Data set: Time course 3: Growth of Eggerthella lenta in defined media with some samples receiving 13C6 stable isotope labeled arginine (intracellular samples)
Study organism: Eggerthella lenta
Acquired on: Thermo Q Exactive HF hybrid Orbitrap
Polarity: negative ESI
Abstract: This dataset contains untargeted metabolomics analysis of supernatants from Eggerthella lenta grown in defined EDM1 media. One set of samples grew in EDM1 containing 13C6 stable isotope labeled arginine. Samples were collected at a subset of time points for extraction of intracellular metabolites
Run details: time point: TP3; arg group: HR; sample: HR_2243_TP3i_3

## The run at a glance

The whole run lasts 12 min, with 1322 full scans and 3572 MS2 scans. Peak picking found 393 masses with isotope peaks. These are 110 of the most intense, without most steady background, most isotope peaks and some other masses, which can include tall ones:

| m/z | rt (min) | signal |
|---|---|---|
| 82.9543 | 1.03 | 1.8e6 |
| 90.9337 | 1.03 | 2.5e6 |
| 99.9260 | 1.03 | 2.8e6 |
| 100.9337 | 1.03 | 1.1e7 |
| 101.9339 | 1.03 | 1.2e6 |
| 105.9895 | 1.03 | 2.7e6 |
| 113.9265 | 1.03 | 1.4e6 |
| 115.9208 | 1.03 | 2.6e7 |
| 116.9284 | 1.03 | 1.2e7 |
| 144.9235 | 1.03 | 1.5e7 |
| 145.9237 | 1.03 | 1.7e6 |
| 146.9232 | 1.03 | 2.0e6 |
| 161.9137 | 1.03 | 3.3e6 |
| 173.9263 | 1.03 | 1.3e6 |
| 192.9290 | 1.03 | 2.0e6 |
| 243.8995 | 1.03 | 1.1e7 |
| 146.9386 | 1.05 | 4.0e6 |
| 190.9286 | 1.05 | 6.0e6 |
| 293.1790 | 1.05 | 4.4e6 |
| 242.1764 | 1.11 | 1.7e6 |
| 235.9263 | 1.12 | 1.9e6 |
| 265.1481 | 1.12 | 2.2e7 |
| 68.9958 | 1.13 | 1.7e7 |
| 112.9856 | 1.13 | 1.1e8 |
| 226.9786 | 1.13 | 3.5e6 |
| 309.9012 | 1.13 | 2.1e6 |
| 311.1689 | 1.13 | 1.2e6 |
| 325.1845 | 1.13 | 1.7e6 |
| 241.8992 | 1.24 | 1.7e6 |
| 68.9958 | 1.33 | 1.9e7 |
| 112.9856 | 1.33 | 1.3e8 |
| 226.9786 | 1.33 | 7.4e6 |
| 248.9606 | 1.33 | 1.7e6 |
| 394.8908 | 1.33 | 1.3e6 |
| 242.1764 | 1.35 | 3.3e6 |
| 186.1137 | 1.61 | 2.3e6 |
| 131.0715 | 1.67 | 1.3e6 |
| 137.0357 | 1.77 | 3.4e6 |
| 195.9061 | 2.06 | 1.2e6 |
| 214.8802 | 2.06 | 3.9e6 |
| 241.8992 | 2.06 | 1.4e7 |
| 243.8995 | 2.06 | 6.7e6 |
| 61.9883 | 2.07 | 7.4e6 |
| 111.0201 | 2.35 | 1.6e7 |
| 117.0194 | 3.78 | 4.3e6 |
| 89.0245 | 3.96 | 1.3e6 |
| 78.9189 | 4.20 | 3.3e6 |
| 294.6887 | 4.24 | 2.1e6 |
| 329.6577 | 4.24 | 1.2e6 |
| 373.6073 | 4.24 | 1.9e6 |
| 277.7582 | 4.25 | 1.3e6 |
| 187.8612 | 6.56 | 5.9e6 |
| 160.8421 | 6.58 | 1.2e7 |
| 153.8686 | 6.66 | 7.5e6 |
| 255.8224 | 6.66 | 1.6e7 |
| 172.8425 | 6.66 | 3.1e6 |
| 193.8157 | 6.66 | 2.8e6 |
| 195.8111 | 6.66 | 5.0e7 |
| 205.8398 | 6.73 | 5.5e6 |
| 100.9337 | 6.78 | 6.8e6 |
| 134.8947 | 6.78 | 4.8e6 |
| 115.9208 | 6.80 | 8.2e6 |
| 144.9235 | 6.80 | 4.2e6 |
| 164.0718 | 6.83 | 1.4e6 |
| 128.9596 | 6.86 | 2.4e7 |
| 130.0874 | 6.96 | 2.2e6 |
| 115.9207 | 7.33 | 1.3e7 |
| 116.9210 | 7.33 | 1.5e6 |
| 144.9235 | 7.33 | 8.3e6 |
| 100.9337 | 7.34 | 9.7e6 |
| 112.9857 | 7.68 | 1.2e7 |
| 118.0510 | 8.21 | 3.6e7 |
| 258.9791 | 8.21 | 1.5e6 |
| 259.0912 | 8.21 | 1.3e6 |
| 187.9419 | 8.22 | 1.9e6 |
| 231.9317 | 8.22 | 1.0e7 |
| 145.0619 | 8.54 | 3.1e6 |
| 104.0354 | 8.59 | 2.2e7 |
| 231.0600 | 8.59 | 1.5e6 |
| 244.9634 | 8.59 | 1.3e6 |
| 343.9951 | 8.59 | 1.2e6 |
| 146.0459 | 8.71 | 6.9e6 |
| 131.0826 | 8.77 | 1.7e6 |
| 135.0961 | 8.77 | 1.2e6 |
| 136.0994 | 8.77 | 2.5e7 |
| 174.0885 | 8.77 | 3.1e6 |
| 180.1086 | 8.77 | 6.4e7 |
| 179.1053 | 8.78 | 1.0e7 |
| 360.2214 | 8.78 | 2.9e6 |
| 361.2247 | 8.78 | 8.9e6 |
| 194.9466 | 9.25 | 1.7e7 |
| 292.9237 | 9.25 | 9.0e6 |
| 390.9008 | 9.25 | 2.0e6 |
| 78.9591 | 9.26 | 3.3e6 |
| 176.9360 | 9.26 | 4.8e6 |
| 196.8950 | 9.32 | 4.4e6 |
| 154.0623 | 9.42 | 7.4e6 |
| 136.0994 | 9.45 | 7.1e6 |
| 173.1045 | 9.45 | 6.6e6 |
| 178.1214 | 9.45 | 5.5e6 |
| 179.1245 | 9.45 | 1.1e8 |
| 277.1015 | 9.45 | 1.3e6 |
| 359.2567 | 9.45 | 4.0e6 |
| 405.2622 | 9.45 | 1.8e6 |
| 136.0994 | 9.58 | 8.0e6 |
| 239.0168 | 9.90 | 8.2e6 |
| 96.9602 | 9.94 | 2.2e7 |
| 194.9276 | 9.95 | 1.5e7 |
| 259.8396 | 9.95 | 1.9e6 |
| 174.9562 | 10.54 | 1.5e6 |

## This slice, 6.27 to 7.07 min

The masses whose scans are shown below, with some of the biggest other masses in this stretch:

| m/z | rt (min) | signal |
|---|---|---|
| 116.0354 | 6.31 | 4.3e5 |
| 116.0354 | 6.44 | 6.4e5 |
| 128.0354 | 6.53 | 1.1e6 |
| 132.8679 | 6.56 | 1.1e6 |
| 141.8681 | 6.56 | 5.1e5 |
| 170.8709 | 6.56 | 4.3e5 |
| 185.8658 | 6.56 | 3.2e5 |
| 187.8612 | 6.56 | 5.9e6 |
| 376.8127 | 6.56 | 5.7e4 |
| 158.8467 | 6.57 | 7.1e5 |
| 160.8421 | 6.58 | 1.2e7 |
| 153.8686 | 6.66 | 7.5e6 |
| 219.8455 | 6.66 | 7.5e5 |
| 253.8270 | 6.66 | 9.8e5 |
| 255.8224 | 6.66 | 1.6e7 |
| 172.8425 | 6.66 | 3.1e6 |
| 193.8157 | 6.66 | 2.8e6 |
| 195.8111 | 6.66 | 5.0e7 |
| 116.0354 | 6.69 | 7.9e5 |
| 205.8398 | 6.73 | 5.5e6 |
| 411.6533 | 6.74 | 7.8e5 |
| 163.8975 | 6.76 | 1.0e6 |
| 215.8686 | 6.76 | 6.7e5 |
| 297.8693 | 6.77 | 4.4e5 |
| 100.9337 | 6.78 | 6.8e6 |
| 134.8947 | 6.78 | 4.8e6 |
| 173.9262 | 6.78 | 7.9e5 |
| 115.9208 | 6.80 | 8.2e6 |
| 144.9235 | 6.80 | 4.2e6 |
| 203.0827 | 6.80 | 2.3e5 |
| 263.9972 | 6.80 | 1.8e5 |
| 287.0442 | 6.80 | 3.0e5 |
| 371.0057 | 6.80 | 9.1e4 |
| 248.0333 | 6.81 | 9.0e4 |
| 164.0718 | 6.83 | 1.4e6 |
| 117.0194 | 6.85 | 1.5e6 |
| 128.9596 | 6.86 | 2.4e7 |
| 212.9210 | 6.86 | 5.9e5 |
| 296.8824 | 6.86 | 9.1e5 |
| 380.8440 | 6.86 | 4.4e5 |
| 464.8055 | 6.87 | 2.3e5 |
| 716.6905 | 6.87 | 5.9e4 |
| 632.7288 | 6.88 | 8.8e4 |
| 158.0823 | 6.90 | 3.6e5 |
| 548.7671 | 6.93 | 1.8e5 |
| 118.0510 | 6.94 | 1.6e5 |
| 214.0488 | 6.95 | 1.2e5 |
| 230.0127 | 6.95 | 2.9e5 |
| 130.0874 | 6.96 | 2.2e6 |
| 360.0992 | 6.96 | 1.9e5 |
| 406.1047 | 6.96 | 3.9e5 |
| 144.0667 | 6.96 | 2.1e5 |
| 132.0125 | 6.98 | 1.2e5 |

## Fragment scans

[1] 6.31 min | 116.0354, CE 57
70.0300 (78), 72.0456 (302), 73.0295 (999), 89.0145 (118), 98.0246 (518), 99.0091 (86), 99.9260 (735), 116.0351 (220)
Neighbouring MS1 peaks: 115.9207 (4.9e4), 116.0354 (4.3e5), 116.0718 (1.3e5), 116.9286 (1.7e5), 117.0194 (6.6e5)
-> The ion is C4H6NO3-.
Peak formulas, by exact mass:
- 70.0300 C3H4NO-
- 72.0456 C3H6NO-
- 73.0295 C3H5O2-
- 98.0246 C4H4NO2-
- 99.0091 C4H3O3-
- 116.0351 precursor

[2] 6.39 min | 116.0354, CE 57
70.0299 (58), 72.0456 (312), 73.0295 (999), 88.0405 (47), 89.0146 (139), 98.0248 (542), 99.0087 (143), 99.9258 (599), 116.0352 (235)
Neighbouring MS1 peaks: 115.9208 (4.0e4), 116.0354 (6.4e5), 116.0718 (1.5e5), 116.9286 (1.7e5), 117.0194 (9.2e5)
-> The ion is C4H6NO3-.
Peak formulas, by exact mass:
- 70.0299 C3H4NO-
- 72.0456 C3H6NO-
- 73.0295 C3H5O2-
- 88.0405 C3H6NO2-
- 98.0248 C4H4NO2-
- 99.0087 C4H3O3-
- 116.0352 precursor

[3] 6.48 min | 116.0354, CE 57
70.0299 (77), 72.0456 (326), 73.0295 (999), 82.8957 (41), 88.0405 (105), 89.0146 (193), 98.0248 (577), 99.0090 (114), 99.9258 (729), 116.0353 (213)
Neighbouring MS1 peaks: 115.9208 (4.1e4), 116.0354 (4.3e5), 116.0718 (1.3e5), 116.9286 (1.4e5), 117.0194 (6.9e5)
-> The ion is C4H6NO3-.
Peak formulas, by exact mass:
- 70.0299 C3H4NO-
- 72.0456 C3H6NO-
- 73.0295 C3H5O2-
- 88.0405 C3H6NO2-
- 98.0248 C4H4NO2-
- 99.0090 C4H3O3-
- 116.0353 precursor

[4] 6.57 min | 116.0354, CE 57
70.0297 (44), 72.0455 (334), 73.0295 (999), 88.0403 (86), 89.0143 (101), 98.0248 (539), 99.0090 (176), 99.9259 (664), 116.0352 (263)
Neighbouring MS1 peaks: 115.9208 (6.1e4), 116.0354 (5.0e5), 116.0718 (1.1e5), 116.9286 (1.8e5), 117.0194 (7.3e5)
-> The ion is C4H6NO3-.
Peak formulas, by exact mass:
- 70.0297 C3H4NO-
- 72.0455 C3H6NO-
- 73.0295 C3H5O2-
- 88.0403 C3H6NO2-
- 98.0248 C4H4NO2-
- 99.0090 C4H3O3-
- 116.0352 precursor

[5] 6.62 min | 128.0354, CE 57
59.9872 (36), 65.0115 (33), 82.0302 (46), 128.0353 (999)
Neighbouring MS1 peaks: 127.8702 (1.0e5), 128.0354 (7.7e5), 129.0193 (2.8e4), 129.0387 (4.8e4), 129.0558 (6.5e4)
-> The ion is C5H6NO3-.
Peak formulas, by exact mass:
- 82.0302 C4H4NO-
- 128.0353 precursor

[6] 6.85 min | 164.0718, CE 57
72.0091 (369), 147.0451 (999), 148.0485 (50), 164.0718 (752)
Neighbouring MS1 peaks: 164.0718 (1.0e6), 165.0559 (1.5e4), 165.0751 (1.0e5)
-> [M-H]- of C9H11NO2: Phenylalanine, NC(Cc1ccccc1)C(=O)O. Class: Carboxylic acids and derivatives.
Peak formulas, by exact mass:
- 72.0091 C2H2NO2-
- 147.0451 C9H7O2-
- 164.0718 precursor
Possible structures for C9H11NO2 [M-H]- (probability):
- 97% Phenylalanine, NC(Cc1ccccc1)C(=O)O
- 3% other

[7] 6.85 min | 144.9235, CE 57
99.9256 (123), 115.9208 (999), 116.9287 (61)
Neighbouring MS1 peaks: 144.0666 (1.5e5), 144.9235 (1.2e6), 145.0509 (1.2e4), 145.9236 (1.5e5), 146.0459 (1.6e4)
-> Likely inorganic or metal-containing ion.

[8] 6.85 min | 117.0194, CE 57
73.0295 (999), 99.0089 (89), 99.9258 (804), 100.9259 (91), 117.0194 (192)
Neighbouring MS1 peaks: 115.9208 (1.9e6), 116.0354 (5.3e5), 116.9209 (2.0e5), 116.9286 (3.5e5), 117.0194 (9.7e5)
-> Likely Succinic acid, O=C(O)CCC(=O)O (C4H6O4, [M-H]-).
Peak formulas, by exact mass:
- 73.0295 C3H5O2-
- 99.0089 C4H3O3-
- 117.0194 precursor
Possible structures for C4H6O4 [M-H]- (probability):
- 75% Succinic acid, O=C(O)CCC(=O)O
- 25% other

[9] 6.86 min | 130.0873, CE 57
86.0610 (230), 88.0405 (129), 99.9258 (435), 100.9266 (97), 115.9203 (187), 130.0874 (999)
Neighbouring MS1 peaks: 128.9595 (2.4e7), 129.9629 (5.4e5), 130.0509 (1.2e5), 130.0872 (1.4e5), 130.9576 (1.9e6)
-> C6H12NO2-; most likely C6H13NO2 as [M-H]-. No structure assigned. The spectrum may be mixed.

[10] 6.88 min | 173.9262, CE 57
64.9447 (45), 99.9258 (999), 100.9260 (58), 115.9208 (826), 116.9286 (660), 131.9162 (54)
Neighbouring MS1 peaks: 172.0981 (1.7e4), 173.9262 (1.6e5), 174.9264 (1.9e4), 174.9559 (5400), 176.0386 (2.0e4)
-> Likely metal adduct ion.

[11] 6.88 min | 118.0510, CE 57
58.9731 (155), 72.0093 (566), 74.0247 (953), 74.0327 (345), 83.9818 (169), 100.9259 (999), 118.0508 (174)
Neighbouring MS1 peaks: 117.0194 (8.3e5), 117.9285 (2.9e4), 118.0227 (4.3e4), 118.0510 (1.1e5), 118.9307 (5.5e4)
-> Losses from the precursor: C2H6O to 72.0093. No formula scored well. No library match.

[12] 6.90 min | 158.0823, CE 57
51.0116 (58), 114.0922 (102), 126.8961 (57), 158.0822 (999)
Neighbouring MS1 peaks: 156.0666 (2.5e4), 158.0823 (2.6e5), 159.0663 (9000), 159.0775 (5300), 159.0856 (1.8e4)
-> C7H12NO3-; most likely C7H13NO3 as [M-H]-. No structure assigned.
Peak formulas, by exact mass:
- 51.0116 C3HN-•
- 114.0922 C6H12NO-
- 158.0822 precursor

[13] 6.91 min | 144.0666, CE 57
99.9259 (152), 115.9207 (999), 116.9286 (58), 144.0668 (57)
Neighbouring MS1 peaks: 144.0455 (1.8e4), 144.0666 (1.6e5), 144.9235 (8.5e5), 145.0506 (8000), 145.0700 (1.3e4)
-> Tentative composition C6H10NO3-. This scan alone may not settle the call. Some main peaks are unassigned, so the spectrum may be mixed.

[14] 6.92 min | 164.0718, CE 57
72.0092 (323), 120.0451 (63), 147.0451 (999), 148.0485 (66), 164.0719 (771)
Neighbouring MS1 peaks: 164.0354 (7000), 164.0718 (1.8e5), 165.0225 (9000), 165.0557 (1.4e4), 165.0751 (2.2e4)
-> [M-H]- of C9H11NO2: Phenylalanine, NC(Cc1ccccc1)C(=O)O.
Peak formulas, by exact mass:
- 72.0092 C2H2NO2-
- 120.0451 C7H6NO-
- 147.0451 C9H7O2-
- 164.0719 precursor
Possible structures for C9H11NO2 [M-H]- (probability):
- 97% Phenylalanine, NC(Cc1ccccc1)C(=O)O
- 3% other

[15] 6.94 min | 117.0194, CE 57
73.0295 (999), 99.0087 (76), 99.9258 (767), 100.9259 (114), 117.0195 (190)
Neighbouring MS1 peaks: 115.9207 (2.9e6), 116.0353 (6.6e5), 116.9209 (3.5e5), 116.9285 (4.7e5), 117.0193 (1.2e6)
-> Likely Succinic acid, O=C(O)CCC(=O)O (C4H6O4, [M-H]-).
Peak formulas, by exact mass:
- 73.0295 C3H5O2-
- 99.0087 C4H3O3-
- 117.0195 precursor
Possible structures for C4H6O4 [M-H]- (probability):
- 75% Succinic acid, O=C(O)CCC(=O)O
- 25% other

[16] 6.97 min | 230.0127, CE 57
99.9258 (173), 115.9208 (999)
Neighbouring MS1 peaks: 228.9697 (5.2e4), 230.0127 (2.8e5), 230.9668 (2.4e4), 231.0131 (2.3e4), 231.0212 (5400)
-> Likely inorganic or metal-containing ion. This scan alone may not settle the call.

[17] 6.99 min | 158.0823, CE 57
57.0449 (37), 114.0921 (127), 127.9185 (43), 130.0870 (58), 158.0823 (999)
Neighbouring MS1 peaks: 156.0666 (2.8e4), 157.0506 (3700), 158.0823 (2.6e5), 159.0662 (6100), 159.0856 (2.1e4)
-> C7H12NO3-; most likely C7H13NO3 as [M-H]-. No structure assigned.
Peak formulas, by exact mass:
- 114.0921 C6H12NO-
- 130.0870 C6H12NO2-
- 158.0823 precursor
Possible structures for C7H13NO3 [M-H]- (probability):
- 19% 2-formamido-4-methylpentanoic acid, CC(C)CC(NC=O)C(=O)O
- 5% 5-formamido-2-methylpentanoic acid, CC(CCCNC=O)C(=O)O
- 4% 4-formamido-2,2-dimethylbutanoic acid, CC(C)(CCNC=O)C(=O)O
- 72% other

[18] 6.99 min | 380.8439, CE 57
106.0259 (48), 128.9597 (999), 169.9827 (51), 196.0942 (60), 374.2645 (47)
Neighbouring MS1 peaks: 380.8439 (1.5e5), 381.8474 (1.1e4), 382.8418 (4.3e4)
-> Likely inorganic or metal-containing ion.

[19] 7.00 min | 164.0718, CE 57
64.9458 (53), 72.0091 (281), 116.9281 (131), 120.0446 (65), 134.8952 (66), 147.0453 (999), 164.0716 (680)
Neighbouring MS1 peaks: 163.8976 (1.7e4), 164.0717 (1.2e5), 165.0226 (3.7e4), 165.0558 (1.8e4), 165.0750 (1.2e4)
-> Likely Phenylalanine, NC(Cc1ccccc1)C(=O)O (C9H11NO2, [M-H]-). Class: Carboxylic acids and derivatives.
Peak formulas, by exact mass:
- 72.0091 C2H2NO2-
- 147.0453 C9H7O2-
- 164.0716 precursor
Possible structures for C9H11NO2 [M-H]- (probability):
- 87% Phenylalanine, NC(Cc1ccccc1)C(=O)O
- 13% other

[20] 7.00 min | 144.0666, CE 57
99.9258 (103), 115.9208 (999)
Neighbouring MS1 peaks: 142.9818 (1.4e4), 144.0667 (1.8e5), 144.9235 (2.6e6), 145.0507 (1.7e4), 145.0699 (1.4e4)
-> Tentative composition C6H10NO3-. This scan alone may not settle the call. Some main peaks are unassigned, so the spectrum may be mixed.

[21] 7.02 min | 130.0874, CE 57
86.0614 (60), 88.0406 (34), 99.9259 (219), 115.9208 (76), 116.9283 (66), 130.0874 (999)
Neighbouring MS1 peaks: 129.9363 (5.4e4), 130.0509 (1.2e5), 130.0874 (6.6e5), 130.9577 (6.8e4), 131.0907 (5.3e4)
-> The ion is C6H12NO2-. This scan alone may not settle the call.

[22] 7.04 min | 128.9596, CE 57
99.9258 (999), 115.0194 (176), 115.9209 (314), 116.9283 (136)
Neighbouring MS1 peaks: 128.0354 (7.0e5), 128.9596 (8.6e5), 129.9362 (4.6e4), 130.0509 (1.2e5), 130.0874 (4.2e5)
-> Likely inorganic or metal-containing ion.

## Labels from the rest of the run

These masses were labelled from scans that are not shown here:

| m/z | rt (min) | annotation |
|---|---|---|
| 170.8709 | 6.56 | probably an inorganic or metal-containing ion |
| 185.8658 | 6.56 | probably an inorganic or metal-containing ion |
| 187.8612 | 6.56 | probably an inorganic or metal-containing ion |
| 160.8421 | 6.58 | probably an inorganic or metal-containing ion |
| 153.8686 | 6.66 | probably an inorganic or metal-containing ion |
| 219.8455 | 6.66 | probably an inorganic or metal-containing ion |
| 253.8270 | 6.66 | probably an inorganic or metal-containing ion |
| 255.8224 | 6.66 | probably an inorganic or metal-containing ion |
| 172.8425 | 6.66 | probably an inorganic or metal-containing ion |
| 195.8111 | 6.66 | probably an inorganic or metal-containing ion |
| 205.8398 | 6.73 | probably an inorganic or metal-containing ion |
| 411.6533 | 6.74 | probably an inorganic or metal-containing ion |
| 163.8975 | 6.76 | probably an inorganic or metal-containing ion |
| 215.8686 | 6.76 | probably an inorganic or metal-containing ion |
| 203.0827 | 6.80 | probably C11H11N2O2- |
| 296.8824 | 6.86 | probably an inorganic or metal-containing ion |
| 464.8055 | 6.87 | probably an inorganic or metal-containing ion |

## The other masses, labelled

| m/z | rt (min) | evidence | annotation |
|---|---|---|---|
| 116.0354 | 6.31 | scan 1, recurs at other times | C4H6NO3- (perhaps background, or a peak's tail) |
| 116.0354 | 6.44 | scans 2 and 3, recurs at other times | C4H6NO3- (perhaps background, or a peak's tail) |
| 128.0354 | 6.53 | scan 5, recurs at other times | C5H6NO3- (perhaps background, or a peak's tail) |
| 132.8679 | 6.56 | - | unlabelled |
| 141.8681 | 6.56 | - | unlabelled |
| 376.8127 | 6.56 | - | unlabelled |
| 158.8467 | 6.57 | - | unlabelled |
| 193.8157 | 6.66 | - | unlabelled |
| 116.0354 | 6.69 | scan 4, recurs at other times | C4H6NO3- (perhaps background, or a peak's tail) |
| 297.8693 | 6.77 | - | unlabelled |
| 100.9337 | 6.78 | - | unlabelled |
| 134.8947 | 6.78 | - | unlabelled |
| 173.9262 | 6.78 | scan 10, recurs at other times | probably a metal adduct ion (perhaps background, or a peak's tail) |
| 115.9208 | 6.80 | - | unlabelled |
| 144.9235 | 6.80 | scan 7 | probably an inorganic or metal-containing ion |
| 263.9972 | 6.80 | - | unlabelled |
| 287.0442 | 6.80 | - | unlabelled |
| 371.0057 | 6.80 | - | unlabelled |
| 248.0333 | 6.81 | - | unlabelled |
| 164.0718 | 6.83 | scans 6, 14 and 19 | Phenylalanine, C9H11NO2 [M-H]- |
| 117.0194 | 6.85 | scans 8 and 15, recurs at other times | likely Succinic acid, C4H6O4 [M-H]- (perhaps background, or a peak's tail) |
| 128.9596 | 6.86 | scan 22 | probably an inorganic or metal-containing ion |
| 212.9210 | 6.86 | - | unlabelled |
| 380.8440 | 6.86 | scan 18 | probably an inorganic or metal-containing ion |
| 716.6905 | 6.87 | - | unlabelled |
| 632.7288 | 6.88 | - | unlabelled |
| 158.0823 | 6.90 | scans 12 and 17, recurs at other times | probably C7H13NO3 [M-H]- (perhaps background, or a peak's tail) |
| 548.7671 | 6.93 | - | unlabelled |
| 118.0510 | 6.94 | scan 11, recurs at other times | unlabelled (perhaps background, or a peak's tail) |
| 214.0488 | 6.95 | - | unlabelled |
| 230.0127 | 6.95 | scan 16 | probably an inorganic or metal-containing ion |
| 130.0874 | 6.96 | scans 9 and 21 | probably C6H13NO2 [M-H]- (the spectrum may be mixed) |
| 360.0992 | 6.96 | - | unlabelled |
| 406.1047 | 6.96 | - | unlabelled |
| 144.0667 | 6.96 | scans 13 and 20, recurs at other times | tentatively C6H10NO3- (the spectrum may be mixed) (perhaps background, or a peak's tail) |
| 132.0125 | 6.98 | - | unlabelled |